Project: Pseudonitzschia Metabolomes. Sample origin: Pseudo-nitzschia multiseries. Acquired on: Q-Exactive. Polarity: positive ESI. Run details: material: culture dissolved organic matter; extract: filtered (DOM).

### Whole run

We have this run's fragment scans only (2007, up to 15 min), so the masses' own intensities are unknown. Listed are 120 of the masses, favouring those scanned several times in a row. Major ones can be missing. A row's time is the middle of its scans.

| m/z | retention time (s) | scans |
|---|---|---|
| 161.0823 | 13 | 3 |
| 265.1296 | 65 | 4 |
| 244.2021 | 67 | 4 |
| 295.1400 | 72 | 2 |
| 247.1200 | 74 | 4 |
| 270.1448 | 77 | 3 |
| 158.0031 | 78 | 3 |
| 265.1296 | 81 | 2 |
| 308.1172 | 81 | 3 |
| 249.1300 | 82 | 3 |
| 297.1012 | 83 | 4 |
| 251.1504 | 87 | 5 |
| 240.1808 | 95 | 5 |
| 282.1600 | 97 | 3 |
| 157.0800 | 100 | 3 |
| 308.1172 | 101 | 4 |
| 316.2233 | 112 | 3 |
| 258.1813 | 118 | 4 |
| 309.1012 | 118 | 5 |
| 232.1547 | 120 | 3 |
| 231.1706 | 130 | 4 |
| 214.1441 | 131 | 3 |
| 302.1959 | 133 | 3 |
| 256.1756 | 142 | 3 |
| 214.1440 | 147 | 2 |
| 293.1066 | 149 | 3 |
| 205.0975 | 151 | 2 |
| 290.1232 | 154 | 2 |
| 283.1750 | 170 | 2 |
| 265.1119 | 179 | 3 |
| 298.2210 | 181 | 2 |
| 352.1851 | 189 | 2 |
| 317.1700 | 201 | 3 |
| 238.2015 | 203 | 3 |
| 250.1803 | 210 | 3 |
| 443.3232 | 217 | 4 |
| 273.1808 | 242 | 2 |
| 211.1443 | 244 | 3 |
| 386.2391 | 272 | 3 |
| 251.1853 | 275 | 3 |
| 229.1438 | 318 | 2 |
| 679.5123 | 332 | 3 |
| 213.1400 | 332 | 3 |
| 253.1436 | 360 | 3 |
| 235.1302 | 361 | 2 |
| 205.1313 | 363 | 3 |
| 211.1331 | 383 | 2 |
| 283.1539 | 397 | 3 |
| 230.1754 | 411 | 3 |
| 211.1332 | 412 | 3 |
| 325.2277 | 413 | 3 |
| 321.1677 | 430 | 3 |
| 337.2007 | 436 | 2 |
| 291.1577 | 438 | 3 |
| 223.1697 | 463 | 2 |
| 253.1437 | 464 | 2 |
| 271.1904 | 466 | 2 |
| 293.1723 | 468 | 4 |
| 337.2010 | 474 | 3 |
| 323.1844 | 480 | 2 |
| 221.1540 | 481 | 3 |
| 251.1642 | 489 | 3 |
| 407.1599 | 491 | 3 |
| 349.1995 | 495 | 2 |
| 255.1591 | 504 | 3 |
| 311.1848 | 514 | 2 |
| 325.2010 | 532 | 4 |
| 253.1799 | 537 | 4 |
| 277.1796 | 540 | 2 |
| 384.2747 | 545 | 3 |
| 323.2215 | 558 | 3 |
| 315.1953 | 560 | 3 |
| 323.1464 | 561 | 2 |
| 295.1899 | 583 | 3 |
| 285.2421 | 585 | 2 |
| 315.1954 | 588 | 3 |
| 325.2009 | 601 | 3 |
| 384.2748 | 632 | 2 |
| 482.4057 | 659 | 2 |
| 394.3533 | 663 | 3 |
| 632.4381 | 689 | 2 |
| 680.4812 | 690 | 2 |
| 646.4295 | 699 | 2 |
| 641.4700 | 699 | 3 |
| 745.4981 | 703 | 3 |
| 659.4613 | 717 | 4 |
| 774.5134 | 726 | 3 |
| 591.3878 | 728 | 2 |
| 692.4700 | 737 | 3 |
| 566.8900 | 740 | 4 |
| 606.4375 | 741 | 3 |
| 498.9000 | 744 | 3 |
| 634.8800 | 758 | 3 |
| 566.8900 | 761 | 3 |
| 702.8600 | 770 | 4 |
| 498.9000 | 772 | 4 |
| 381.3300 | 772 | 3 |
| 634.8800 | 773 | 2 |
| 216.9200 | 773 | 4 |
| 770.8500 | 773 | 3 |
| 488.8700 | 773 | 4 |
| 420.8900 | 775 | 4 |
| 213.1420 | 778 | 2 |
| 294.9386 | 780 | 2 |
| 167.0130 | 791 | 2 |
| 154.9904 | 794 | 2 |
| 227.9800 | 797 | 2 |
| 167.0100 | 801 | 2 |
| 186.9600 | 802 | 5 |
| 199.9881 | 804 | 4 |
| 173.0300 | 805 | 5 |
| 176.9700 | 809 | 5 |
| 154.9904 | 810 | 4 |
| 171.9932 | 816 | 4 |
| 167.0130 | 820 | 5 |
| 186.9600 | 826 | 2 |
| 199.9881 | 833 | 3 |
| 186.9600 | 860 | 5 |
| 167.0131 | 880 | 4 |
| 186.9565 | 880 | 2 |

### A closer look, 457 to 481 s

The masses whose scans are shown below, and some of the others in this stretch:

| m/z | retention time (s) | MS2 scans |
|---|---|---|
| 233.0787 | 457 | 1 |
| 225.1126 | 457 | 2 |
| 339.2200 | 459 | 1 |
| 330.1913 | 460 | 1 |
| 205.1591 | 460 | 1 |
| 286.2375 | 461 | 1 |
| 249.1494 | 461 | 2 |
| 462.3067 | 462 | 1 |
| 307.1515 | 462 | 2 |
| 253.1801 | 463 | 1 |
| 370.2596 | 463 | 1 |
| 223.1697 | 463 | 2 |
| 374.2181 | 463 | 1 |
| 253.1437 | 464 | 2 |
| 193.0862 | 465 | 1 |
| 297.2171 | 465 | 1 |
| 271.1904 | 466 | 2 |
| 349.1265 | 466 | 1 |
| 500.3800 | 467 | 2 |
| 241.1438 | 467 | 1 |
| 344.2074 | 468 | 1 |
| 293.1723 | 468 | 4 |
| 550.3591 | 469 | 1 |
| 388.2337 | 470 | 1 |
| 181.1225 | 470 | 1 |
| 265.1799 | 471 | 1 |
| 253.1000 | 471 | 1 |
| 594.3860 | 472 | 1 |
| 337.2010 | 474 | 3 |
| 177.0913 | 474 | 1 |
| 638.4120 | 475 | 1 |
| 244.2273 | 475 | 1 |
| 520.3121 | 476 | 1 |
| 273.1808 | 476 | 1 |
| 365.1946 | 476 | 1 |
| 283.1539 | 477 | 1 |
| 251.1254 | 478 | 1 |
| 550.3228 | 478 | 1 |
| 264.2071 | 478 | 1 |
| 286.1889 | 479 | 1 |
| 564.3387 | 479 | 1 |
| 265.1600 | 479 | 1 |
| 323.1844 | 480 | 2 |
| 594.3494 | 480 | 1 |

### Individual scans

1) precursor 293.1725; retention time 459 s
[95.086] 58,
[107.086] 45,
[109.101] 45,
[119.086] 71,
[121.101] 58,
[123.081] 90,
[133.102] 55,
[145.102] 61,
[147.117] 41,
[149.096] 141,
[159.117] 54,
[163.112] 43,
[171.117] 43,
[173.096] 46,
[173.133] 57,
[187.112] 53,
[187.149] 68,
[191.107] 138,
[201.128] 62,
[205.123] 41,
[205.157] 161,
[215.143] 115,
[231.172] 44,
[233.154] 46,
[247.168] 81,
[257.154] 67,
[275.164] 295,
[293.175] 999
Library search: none. Formula: undetermined. Mass differences fit CH2O2 to 247.168. By mass alone: 123.081 C8H11O+, 121.101 C9H13+, 109.101 C8H13+, 107.086 C8H11+, 95.086 C7H11+.

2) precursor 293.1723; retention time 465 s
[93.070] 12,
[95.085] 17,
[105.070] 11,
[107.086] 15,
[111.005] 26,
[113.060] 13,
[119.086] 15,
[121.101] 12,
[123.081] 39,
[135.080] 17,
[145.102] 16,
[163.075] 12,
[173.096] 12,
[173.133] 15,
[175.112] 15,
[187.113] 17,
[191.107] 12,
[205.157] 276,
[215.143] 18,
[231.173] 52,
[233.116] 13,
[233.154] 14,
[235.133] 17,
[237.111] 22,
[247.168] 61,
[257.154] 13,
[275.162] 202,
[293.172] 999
C15H26NaO4+; most likely C15H26O4 as [M+Na]+. No structure assigned. Estimated probability 0.80.
Peaks:
93.070 C7H9+
95.085 C7H11+
105.070 C8H9+
107.086 C8H11+
111.005 C3H4NaO3+
113.060 C6H9O2+
119.086 C9H11+
121.101 C9H13+
123.081 C8H11O+
135.080 C9H11O+
145.102 C11H13+
173.096 C12H13O+
173.133 C13H17+
175.112 C12H15O+
187.113 C13H15O+
191.107 C12H15O2+
205.157 C12H22NaO+ loss of C3H4O3
215.143 C15H19O+
231.173 C14H24NaO+ loss of CH2O3
233.154 C15H21O2+
237.111 C11H18NaO4+ loss of C4H8
247.168 C14H24NaO2+ loss of CH2O2
275.162 C15H24NaO3+ loss of H2O
293.172 C15H26NaO4+ precursor

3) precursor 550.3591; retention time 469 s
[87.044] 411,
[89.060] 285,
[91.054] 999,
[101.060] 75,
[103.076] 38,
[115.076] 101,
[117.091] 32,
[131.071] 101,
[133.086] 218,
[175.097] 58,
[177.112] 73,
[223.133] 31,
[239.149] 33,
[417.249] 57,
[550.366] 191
Best ion formula, uncertain: C27H52NO10+. Estimated probability 0.51.
Peaks:
87.044 C4H7O2+
89.060 C4H9O2+
91.054 C7H7+
101.060 C5H9O2+
115.076 C6H11O2+
131.071 C6H11O3+
133.086 C6H13O3+
175.097 C8H15O4+
177.112 C8H17O4+
417.249 C21H37O8+
550.366 C27H52NO10+ precursor

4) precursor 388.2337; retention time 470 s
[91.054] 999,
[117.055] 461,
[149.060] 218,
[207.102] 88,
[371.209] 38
C19H34NO7+; most likely C19H30O7 as [M+NH4]+. No structure assigned. Estimated probability 0.93.
Peaks:
91.054 C7H7+
117.055 C5H9O3+
149.060 C9H9O2+
207.102 C12H15O3+

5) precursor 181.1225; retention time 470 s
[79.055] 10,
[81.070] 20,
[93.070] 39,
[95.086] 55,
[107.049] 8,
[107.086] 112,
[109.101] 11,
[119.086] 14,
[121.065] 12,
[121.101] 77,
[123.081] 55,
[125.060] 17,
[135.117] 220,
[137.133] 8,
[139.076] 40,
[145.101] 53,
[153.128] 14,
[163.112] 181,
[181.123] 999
[M+H]+ of Dihydroactinidiolide (C11H16O2); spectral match. CC1(C)CCCC2(C)OC(=O)C=C12. Belongs to Organoheterocyclic compounds > Benzofurans.
Peaks:
79.055 C6H7+
81.070 C6H9+
93.070 C7H9+ loss of C4H8O2
95.086 C7H11+ loss of C4H6O2
107.049 C7H7O+ loss of C4H10O
107.086 C8H11+ loss of C3H6O2
109.101 C8H13+ loss of C3H4O2
119.086 C9H11+ loss of C2H6O2
121.065 C8H9O+ loss of C3H8O
121.101 C9H13+ loss of C2H4O2
123.081 C8H11O+ loss of C3H6O
125.060 C7H9O2+ loss of C4H8
135.117 C10H15+ loss of CH2O2
137.133 C10H17+ loss of CO2
139.076 C8H11O2+ loss of C3H6
145.101 C11H13+ loss of 2 H2O
153.128 C10H17O+ loss of CO
163.112 C11H15O+ loss of H2O
181.123 C11H17O2+ precursor

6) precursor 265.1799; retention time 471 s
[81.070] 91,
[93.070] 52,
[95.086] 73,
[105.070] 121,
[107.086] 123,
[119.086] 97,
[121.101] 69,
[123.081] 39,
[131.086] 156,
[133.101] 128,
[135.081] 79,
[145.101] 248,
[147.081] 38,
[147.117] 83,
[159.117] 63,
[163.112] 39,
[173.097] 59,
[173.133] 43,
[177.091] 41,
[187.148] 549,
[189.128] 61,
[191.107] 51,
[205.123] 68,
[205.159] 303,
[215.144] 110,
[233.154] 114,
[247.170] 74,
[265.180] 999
Composition C16H25O3+; not identified further. Estimated probability 1.00.
Peaks:
81.070 C6H9+
93.070 C7H9+
95.086 C7H11+
105.070 C8H9+
107.086 C8H11+
119.086 C9H11+
121.101 C9H13+
123.081 C8H11O+
131.086 C10H11+
133.101 C10H13+
135.081 C9H11O+
145.101 C11H13+
147.081 C10H11O+
147.117 C11H15+
159.117 C12H15+
163.112 C11H15O+
173.133 C13H17+ loss of C3H8O3
177.091 C11H13O2+ loss of C5H12O
187.148 C14H19+ loss of C2H6O3
189.128 C13H17O+ loss of C3H8O2
191.107 C12H15O2+ loss of C4H10O
205.123 C13H17O2+ loss of C3H8O
205.159 C14H21O+ loss of C2H4O2
215.144 C15H19O+
233.154 C15H21O2+ loss of CH4O
247.170 C16H23O2+ loss of H2O
265.180 C16H25O3+ precursor

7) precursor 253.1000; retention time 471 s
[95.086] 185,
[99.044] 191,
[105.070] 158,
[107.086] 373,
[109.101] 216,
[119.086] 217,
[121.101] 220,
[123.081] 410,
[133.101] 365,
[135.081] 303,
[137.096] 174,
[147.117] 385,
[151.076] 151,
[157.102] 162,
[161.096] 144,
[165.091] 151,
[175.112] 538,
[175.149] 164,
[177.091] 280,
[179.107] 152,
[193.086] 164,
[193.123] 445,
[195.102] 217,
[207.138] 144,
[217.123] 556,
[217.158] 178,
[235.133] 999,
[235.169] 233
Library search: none. Formula: undetermined. Mass differences fit HCl to 217.123. By mass alone: 157.102 C12H13+, 151.076 C9H11O2+, 147.117 C11H15+, 137.096 C9H13O+, 135.081 C9H11O+, 133.101 C10H13+, 123.081 C8H11O+, 121.101 C9H13+, 119.086 C9H11+, 109.101 C8H13+, 107.086 C8H11+, 105.070 C8H9+, 99.044 C5H7O2+, 95.086 C7H11+.

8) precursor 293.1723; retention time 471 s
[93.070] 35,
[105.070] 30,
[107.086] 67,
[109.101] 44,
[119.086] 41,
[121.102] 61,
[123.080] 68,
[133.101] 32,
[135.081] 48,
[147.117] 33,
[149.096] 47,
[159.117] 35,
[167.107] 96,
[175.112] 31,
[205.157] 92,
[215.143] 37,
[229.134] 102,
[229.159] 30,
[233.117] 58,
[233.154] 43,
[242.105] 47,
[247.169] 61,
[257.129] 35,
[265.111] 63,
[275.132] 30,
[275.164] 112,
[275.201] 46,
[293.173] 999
C15H26NaO4+; most likely C15H26O4 as [M+Na]+. No structure assigned. Estimated probability 0.77.
Peaks:
93.070 C7H9+
105.070 C8H9+
107.086 C8H11+
109.101 C8H13+
119.086 C9H11+
121.102 C9H13+
123.080 C8H11O+
133.101 C10H13+
135.081 C9H11O+
147.117 C11H15+
149.096 C10H13O+
159.117 C12H15+
167.107 C10H15O2+
175.112 C12H15O+
205.157 C12H22NaO+ loss of C3H4O3
215.143 C15H19O+
233.154 C15H21O2+
293.173 C15H26NaO4+ precursor

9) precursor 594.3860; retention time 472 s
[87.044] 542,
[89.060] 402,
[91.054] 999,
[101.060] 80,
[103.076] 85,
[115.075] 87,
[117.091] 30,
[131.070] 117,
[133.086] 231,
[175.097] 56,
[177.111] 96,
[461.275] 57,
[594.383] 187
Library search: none. Formula: undetermined. By mass alone: 133.086 C6H13O3+, 131.070 C6H11O3+, 115.075 C6H11O2+, 103.076 C5H11O2+, 101.060 C5H9O2+, 91.054 C7H7+, 89.060 C4H9O2+, 87.044 C4H7O2+. Possible markers: 133.086 (polyethylene glycol unit), 91.054 (benzyl or tropylium), 89.060 (polyethylene glycol unit).

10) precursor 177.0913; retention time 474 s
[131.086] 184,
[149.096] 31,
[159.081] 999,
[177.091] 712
Composition C11H13O2+; not identified further. Estimated probability 1.00.
Peaks:
131.086 C10H11+ loss of CH2O2
159.081 C11H11O+ loss of H2O
177.091 C11H13O2+ precursor

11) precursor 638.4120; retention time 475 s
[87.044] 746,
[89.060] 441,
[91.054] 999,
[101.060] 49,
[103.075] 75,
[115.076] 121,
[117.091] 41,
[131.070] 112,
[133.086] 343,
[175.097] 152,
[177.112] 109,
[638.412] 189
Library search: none. Candidate ion formulas, none certain: C31H60NO12+ 0.80. Under C31H60NO12+: assigned ions: 177.112 C8H17O4+, 175.097 C8H15O4+, 133.086 C6H13O3+, 131.070 C6H11O3+, 117.091 C6H13O2+, 115.076 C6H11O2+, 103.075 C5H11O2+, 101.060 C5H9O2+, 91.054 C7H7+, 89.060 C4H9O2+, 87.044 C4H7O2+.

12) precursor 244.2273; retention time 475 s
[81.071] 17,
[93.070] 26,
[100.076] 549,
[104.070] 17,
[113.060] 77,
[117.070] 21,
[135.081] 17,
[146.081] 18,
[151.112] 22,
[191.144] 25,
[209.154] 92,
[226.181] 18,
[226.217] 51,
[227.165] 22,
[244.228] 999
C14H30NO2+; most likely C14H29NO2 as [M+H]+. No structure assigned. Estimated probability 0.88.
Peaks:
93.070 C7H9+
100.076 C5H10NO+
113.060 C6H9O2+
226.217 C14H28NO+ loss of H2O
244.228 C14H30NO2+ precursor

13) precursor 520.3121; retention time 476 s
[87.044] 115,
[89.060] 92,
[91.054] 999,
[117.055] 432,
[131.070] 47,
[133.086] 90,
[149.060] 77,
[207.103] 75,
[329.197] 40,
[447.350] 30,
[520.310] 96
C25H46NO10+; most likely C25H42O10 as [M+NH4]+. No structure assigned. Estimated probability 0.89.
Peaks:
87.044 C4H7O2+
89.060 C4H9O2+
91.054 C7H7+
117.055 C5H9O3+
131.070 C6H11O3+
133.086 C6H13O3+
149.060 C9H9O2+
207.103 C12H15O3+
520.310 C25H46NO10+ precursor
Possible structures for C25H42O10 [M+NH4]+ (probability):
COC(=O)CCOCCOCCOCCOCCOCCOCCOCCOCc1ccccc1: 14%
COCCOCCOCCOCCOCCOCCOCCOCCC(=O)OCc1ccccc1 (in silico): 3%
none of these: 83%

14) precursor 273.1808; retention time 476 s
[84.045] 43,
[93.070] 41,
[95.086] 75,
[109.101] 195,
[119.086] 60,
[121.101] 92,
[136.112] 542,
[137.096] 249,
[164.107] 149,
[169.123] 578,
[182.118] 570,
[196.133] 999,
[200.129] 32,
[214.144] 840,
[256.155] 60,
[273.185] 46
Best ion formula, uncertain: C13H25N2O4+. The call may need more than this one scan. Estimated probability 0.78.
Peaks:
84.045 C4H6NO+
93.070 C7H9+
95.086 C7H11+
109.101 C8H13+
119.086 C9H11+
121.101 C9H13+
136.112 C9H14N+
137.096 C9H13O+
164.107 C10H14NO+
169.123 C10H17O2+
182.118 C10H16NO2+ loss of C3H9NO2
196.133 C11H18NO2+ loss of C2H7NO2
214.144 C11H20NO3+ loss of C2H5NO
256.155 C13H22NO4+ loss of NH3

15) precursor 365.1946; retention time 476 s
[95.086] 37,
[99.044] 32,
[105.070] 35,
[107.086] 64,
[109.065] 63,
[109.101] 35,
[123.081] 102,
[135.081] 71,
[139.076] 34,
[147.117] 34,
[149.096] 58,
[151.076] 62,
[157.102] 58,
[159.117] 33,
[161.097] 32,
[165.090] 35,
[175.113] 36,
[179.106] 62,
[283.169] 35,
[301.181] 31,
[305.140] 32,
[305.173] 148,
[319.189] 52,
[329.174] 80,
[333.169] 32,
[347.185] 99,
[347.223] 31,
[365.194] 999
Best ion formula, uncertain: C20H29O6+. Another ion of the same compound would help confirm this. Estimated probability 0.73.
Peaks:
95.086 C7H11+
99.044 C5H7O2+
105.070 C8H9+
107.086 C8H11+
109.065 C7H9O+
109.101 C8H13+
123.081 C8H11O+
135.081 C9H11O+
139.076 C8H11O2+
147.117 C11H15+
149.096 C10H13O+
151.076 C9H11O2+
157.102 C12H13+
159.117 C12H15+
161.097 C11H13O+
165.090 C10H13O2+
175.113 C12H15O+
179.106 C11H15O2+
283.169 C19H23O2+
301.181 C19H25O3+ loss of CH2O2 + H2O
329.174 C20H25O4+ loss of 2 H2O
347.185 C20H27O5+ loss of H2O
365.194 C20H29O6+ precursor

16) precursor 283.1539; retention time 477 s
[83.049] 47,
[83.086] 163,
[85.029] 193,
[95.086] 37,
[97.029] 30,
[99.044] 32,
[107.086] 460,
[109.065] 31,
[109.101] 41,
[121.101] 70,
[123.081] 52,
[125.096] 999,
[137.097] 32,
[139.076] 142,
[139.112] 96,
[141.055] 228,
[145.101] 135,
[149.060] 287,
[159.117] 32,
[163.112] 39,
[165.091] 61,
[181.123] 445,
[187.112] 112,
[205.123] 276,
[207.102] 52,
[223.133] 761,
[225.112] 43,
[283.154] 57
C15H23O5+; most likely C15H22O5 as [M+H]+. No structure assigned. Estimated probability 0.89.
Peaks:
83.049 C5H7O+
83.086 C6H11+
85.029 C4H5O2+
107.086 C8H11+
109.101 C8H13+
121.101 C9H13+
123.081 C8H11O+
125.096 C8H13O+
139.076 C8H11O2+
139.112 C9H15O+
141.055 C7H9O3+
145.101 C11H13+
149.060 C9H9O2+
165.091 C10H13O2+
181.123 C11H17O2+
187.112 C13H15O+
205.123 C13H17O2+ loss of C2H6O3
207.102 C12H15O3+ loss of C3H8O2
223.133 C13H19O3+ loss of C2H4O2
225.112 C12H17O4+ loss of C3H6O
283.154 C15H23O5+ precursor

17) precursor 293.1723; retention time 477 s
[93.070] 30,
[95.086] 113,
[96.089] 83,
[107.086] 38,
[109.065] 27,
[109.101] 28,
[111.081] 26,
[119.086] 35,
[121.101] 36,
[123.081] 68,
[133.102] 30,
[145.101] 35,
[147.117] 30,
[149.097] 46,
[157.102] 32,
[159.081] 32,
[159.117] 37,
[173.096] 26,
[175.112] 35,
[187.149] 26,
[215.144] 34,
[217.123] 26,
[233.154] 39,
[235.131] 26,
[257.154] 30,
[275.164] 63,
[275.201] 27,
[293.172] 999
C15H26NaO4+; most likely C15H26O4 as [M+Na]+. No structure assigned. A better scan would help confirm this. Estimated probability 0.72.
Peaks:
93.070 C7H9+
95.086 C7H11+
107.086 C8H11+
109.065 C7H9O+
109.101 C8H13+
111.081 C7H11O+
119.086 C9H11+
121.101 C9H13+
123.081 C8H11O+
133.102 C10H13+
145.101 C11H13+
147.117 C11H15+
149.097 C10H13O+
157.102 C12H13+
159.081 C11H11O+
159.117 C12H15+
173.096 C12H13O+
175.112 C12H15O+
187.149 C14H19+
215.144 C15H19O+
233.154 C15H21O2+
235.131 C12H20NaO3+ loss of C3H6O
293.172 C15H26NaO4+ precursor

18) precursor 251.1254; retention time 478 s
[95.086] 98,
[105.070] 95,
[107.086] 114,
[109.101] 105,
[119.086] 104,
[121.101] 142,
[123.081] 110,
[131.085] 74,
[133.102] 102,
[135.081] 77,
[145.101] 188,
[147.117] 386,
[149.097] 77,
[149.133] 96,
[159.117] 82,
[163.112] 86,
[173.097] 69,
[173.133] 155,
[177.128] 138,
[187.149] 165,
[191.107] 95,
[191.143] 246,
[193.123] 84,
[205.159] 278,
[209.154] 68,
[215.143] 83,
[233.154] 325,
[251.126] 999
C12H20NaO4+; most likely C12H20O4 as [M+Na]+. No structure assigned. Estimated probability 0.86.
Peaks:
95.086 C7H11+
105.070 C8H9+
107.086 C8H11+
109.101 C8H13+
119.086 C9H11+
121.101 C9H13+
123.081 C8H11O+
131.085 C10H11+
133.102 C10H13+
135.081 C9H11O+
145.101 C11H13+
147.117 C11H15+
149.097 C10H13O+
149.133 C11H17+
159.117 C12H15+
163.112 C11H15O+
173.097 C12H13O+
177.128 C12H17O+
191.107 C12H15O2+
193.123 C12H17O2+
251.126 C12H20NaO4+ precursor

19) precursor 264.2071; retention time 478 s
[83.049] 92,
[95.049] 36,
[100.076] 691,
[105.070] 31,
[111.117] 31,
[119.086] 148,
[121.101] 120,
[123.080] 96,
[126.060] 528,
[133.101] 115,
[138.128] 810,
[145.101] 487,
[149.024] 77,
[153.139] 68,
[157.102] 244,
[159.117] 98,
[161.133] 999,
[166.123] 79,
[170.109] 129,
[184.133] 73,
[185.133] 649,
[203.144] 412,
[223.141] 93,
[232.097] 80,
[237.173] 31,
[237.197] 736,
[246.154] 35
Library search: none. Candidate ion formulas, none certain: C15H26N3O+ 0.57. Top candidate: [M+H]+ of C15H25N3O. Under C15H26N3O+: assigned ions: 237.197 C14H25N2O+, 203.144 C14H19O+, 185.133 C14H17+, 166.123 C10H16NO+, 161.133 C12H17+, 159.117 C12H15+, 157.102 C12H13+, 153.139 C9H17N2+, 145.101 C11H13+, 138.128 C9H16N+, 133.101 C10H13+, 123.080 C8H11O+, 121.101 C9H13+, 119.086 C9H11+, 100.076 C5H10NO+, 83.049 C5H7O+. Mass differences fit HCN to 237.197.

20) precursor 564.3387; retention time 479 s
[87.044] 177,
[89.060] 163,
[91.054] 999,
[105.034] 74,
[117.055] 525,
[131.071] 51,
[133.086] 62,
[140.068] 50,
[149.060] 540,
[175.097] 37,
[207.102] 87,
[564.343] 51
C27H50NO11+; most likely C27H46O11 as [M+NH4]+. No structure assigned. Estimated probability 0.95. Likely class: Benzene and substituted derivatives.
Peaks:
87.044 C4H7O2+
89.060 C4H9O2+
91.054 C7H7+
105.034 C7H5O+
117.055 C5H9O3+
131.071 C6H11O3+
133.086 C6H13O3+
149.060 C9H9O2+
207.102 C12H15O3+
564.343 C27H50NO11+ precursor

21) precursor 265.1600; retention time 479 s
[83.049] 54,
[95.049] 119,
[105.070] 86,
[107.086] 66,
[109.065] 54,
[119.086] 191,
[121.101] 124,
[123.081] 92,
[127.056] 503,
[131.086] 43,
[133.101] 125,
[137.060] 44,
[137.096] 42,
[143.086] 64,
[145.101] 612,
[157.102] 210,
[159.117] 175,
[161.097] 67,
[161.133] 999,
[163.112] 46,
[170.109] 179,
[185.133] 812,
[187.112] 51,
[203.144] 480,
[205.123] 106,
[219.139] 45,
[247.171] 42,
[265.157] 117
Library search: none. Formula: undetermined. By mass alone: 159.117 C12H15+, 157.102 C12H13+, 145.101 C11H13+, 143.086 C11H11+, 133.101 C10H13+, 121.101 C9H13+, 119.086 C9H11+, 109.065 C7H9O+, 107.086 C8H11+, 105.070 C8H9+, 95.049 C6H7O+, 83.049 C5H7O+.

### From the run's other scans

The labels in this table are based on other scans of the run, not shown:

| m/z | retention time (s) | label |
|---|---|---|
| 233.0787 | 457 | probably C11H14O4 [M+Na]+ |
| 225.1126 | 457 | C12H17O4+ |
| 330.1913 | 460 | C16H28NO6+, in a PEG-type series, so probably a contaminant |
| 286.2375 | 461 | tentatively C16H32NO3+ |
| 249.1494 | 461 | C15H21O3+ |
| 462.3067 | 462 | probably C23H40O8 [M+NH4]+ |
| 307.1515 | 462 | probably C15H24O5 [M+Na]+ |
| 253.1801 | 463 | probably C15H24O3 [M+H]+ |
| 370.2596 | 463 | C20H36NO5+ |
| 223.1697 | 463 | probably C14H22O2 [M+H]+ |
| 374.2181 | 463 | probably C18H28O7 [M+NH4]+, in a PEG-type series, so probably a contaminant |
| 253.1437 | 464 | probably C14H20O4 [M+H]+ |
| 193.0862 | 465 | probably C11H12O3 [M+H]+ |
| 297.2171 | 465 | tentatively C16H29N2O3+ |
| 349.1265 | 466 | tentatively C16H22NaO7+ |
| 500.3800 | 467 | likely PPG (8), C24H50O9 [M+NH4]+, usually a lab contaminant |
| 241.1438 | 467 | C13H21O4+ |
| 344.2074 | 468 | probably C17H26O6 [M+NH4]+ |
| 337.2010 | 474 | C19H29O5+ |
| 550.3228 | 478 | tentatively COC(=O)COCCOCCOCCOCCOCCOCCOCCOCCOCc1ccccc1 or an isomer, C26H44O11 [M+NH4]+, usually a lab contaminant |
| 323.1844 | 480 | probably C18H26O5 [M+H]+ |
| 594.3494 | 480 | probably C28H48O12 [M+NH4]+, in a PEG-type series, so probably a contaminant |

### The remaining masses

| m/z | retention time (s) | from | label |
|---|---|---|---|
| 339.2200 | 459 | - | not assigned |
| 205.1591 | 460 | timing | probably [M+H-H2O]+ of the molecule that gives 223.1697 (C14H22O2) |
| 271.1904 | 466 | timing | probably [M+H]+ of the molecule that gives 293.1723 (C15H26O4) |
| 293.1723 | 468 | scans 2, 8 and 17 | probably C15H26O4 [M+Na]+ |
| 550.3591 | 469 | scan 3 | tentatively C27H52NO10+ |
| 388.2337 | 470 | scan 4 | probably C19H30O7 [M+NH4]+ |
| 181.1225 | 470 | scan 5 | putatively Dihydroactinidiolide, C11H16O2 [M+H]+ |
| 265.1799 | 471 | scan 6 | C16H25O3+ |
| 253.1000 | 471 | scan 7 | not assigned |
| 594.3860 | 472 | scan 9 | not assigned |
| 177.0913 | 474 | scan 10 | C11H13O2+ |
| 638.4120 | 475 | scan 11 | not assigned |
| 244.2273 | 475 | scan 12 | probably C14H29NO2 [M+H]+ |
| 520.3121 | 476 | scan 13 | probably C25H42O10 [M+NH4]+ |
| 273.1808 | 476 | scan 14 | tentatively C13H25N2O4+ |
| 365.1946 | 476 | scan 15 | tentatively C20H29O6+ |
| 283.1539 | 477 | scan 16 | probably C15H22O5 [M+H]+ |
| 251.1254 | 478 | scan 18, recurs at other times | probably C12H20O4 [M+Na]+ (perhaps background, or a peak's tail) |
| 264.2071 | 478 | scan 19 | not assigned |
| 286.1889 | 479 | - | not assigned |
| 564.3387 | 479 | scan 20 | probably C27H46O11 [M+NH4]+ |
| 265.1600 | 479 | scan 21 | not assigned |

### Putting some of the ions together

- At 463 s, 2 masses probably come from one molecule, C14H22O2: 223.1697 [M+H]+ and 205.1591 [M+H-H2O]+.
- At 468 s, 2 masses probably come from one molecule, C15H26O4: 293.1723 [M+Na]+ and 271.1904 [M+H]+.